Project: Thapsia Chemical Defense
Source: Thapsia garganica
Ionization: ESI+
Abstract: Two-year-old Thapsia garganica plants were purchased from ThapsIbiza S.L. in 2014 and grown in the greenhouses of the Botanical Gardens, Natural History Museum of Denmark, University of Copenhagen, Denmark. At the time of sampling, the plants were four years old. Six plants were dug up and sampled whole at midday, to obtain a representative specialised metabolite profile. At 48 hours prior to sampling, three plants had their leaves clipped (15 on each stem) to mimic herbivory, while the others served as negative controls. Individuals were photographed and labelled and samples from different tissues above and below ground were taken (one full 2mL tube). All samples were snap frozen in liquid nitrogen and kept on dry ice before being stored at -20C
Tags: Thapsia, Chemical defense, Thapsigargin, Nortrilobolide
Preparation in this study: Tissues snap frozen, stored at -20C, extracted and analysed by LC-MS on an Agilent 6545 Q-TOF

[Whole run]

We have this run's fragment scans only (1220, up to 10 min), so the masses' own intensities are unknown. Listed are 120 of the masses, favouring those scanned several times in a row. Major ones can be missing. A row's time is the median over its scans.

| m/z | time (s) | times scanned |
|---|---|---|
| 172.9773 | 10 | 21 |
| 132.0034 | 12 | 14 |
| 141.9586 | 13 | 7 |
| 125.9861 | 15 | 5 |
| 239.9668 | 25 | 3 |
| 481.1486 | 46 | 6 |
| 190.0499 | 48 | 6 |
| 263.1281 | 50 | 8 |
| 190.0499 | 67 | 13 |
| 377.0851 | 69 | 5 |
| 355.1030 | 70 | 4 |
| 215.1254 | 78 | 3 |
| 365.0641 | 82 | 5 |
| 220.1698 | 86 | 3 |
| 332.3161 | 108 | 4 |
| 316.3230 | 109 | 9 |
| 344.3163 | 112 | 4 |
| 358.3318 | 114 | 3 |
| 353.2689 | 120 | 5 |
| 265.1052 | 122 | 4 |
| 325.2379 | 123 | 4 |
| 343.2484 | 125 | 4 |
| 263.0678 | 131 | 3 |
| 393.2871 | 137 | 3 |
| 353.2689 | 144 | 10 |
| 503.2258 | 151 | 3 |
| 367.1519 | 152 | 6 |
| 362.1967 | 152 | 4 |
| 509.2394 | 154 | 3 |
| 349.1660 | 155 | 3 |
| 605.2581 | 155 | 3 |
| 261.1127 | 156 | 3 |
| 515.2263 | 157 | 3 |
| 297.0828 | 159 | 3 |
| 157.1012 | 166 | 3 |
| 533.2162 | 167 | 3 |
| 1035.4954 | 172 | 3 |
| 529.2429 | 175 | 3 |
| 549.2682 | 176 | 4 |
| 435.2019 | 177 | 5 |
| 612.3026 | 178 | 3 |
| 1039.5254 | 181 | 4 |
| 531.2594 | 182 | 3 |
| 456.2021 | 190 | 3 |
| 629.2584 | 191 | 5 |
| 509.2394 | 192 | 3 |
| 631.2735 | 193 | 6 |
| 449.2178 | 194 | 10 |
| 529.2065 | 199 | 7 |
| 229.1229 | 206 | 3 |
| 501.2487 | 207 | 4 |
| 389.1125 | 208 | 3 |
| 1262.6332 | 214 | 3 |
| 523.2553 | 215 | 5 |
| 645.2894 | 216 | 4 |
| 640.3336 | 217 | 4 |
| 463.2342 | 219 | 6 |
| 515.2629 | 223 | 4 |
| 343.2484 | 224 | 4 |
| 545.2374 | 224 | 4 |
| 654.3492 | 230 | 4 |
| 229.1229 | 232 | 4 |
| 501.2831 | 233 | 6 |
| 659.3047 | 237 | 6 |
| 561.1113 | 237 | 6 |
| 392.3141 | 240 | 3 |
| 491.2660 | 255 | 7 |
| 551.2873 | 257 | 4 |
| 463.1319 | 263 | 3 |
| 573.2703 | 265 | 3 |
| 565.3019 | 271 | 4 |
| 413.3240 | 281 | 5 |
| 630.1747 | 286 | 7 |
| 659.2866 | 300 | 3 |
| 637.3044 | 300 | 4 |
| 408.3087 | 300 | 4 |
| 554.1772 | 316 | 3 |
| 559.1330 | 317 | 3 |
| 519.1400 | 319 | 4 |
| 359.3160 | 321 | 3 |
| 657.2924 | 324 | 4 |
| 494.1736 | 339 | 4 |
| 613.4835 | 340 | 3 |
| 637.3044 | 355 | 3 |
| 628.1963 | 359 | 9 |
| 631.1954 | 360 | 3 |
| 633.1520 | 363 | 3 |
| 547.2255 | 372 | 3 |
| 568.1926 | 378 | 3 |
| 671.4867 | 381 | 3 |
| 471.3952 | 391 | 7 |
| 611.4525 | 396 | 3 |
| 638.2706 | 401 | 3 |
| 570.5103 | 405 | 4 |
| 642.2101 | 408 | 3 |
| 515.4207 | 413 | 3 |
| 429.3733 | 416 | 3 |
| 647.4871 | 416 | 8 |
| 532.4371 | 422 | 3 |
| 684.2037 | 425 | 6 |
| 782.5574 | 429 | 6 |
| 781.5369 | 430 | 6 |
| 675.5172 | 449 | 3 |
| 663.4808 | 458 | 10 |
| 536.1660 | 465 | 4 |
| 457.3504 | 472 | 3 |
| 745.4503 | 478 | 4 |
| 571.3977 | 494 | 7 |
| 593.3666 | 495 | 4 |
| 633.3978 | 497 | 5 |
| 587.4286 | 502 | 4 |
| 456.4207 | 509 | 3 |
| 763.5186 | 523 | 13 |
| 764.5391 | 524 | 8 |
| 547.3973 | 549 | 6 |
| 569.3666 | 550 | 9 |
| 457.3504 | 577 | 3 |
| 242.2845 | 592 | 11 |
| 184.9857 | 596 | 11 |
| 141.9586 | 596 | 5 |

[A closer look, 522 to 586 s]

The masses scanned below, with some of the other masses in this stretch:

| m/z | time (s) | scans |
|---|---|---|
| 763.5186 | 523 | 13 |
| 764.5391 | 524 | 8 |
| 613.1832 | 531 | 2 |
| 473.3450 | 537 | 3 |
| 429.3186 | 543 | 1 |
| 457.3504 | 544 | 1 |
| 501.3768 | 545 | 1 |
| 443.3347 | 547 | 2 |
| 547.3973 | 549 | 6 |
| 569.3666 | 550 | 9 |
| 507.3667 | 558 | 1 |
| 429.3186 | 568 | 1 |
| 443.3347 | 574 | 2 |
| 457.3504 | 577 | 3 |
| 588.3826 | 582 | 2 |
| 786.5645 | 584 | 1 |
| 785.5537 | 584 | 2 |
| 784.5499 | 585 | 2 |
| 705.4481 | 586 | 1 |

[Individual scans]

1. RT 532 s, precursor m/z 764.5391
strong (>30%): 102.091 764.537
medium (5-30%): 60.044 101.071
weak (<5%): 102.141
Small ions: 101.071 C4H9N2O+, 60.044 C2H6NO+.

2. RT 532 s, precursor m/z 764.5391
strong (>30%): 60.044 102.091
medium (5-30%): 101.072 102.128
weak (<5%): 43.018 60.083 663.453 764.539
Small ions: 102.128 C6H16N+, 101.072 C4H9N2O+, 60.044 C2H6NO+.

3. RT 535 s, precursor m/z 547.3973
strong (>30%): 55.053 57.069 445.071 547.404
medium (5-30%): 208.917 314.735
Small ions: 57.069 C4H9+, 55.053 C4H7+.

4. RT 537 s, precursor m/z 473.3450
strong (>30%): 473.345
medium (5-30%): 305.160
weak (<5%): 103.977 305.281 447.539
Best ion formula, uncertain: C24H50NaO7+. A better scan would help confirm this.

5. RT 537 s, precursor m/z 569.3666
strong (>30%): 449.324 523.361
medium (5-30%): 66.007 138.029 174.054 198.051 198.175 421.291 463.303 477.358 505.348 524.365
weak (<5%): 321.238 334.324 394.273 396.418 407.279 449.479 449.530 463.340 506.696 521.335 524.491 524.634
Neutral losses: CH2O2 to 523.361, CH2O2 + H2O to 505.348. Small ions: 138.029 C5H4N3O2+.

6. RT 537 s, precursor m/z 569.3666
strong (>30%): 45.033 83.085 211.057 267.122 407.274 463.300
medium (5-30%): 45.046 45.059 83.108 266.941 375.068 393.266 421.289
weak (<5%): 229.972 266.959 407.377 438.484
Small ions: 83.085 C6H11+, 45.033 C2H5O+.

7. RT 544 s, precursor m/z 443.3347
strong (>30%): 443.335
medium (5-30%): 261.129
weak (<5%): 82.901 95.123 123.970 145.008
Best ion formula, uncertain: C23H48NaO6+. Confidence 0.52.
Annotated peaks:
  443.335 C23H48NaO6+ precursor
  261.129 C10H22NaO6+
Candidates for C23H48O6 [M+Na]+, with the chance of each:
  2-[2-[2-[2-(2-tridecoxyethoxy)ethoxy]ethoxy]ethoxy]ethanol, CCCCCCCCCCCCCOCCOCCOCCOCCOCCO, p=28%
  not listed, p=72%

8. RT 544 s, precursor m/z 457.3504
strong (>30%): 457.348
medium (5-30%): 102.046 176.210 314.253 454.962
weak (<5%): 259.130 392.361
Best ion formula, uncertain: C24H50NaO6+. A better scan would help confirm this.

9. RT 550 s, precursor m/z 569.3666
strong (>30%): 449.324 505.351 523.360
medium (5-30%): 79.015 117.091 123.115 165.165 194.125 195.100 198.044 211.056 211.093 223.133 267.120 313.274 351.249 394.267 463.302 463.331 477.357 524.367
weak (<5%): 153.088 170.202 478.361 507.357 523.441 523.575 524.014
Tentative formulas, best first: C29H54NaO9+, score 0.22. Neutral losses: CH2O2 to 523.360, CH2O2 + H2O to 505.351.

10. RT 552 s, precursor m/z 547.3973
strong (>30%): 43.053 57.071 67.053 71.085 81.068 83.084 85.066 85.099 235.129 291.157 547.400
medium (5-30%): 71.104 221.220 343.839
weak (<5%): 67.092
Tentative formulas, best first: C31H56NaO6+, score 0.14. Small ions: 85.066 C5H9O+, 71.085 C5H11+, 57.071 C4H9+, 43.053 C3H7+.

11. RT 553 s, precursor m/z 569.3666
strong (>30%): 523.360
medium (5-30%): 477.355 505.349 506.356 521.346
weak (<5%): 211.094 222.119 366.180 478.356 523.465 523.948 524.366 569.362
Neutral losses: CH2O2 to 523.360, CH2O2 + H2O to 505.349.

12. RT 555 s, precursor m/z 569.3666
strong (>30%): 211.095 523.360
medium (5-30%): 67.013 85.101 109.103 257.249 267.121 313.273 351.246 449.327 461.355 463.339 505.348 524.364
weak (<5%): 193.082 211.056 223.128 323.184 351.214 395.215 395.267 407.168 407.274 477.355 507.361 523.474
Tentative formulas, best first: C30H50N4NaO5+, score 0.09. Neutral losses: CH2O2 to 523.360, CH2O2 + H2O to 505.348. Small ions: 85.101 C6H13+.

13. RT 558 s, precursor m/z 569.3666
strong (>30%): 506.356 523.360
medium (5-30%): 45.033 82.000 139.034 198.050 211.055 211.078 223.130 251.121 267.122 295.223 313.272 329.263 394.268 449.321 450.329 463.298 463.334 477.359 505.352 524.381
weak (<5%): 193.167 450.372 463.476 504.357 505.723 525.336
Neutral losses: CH2O2 to 523.360. Small ions: 45.033 C2H5O+.

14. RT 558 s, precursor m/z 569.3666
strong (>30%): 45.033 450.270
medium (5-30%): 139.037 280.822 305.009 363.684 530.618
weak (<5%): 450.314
Tentative formulas, best first: C29H54NaO9+, score 0.08. Small ions: 45.033 C2H5O+.

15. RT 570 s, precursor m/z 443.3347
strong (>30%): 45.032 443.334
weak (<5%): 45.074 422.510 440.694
Best ion formula, uncertain: C23H48NaO6+. A better scan would help confirm this. Confidence 0.75.
Annotated peaks:
  443.334 C23H48NaO6+ precursor
  45.032 C2H5O+
Candidates for C23H48O6 [M+Na]+, with the chance of each:
  2-[2-[2-[2-(2-tridecoxyethoxy)ethoxy]ethoxy]ethoxy]ethanol, CCCCCCCCCCCCCOCCOCCOCCOCCOCCO, p=17%
  CC(C)CCCCCCCCCCOCCOCCOCCOCCOCCO, p=3%
  not listed, p=80%

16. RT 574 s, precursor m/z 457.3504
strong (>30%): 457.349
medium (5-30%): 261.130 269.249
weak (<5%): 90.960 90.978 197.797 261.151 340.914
Ion formula C24H50NaO6+; adduct and structure open. A better scan would help confirm this.

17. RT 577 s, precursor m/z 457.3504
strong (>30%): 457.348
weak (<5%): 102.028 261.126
Ion formula C24H50NaO6+; adduct and structure open. A better scan would help confirm this.

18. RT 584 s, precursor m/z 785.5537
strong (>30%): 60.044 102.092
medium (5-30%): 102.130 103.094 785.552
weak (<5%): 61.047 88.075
Best ion formula, uncertain: C43H79NO9P+.

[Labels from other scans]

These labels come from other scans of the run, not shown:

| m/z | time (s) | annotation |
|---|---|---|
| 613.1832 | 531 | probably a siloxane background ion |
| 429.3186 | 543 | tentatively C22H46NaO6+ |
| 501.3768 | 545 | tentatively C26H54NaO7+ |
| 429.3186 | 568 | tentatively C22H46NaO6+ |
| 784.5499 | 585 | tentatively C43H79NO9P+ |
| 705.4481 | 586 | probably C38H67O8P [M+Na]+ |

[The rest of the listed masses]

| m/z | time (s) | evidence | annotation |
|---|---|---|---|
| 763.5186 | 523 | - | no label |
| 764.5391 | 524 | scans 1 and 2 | no label |
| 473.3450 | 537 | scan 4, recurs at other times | tentatively C24H50NaO7+ (perhaps background, or a peak's tail) |
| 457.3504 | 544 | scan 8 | tentatively C24H50NaO6+ |
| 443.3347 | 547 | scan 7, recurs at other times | tentatively C23H48NaO6+ (perhaps background, or a peak's tail) |
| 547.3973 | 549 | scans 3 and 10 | no label |
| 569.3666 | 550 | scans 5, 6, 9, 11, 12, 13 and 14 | no label |
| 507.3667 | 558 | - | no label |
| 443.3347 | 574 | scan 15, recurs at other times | tentatively C23H48NaO6+ (perhaps background, or a peak's tail) |
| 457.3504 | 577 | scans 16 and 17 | probably C24H50NaO6+ |
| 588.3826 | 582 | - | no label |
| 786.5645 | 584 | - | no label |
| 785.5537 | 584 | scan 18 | perhaps an isotope peak of C43H79NO9P+ |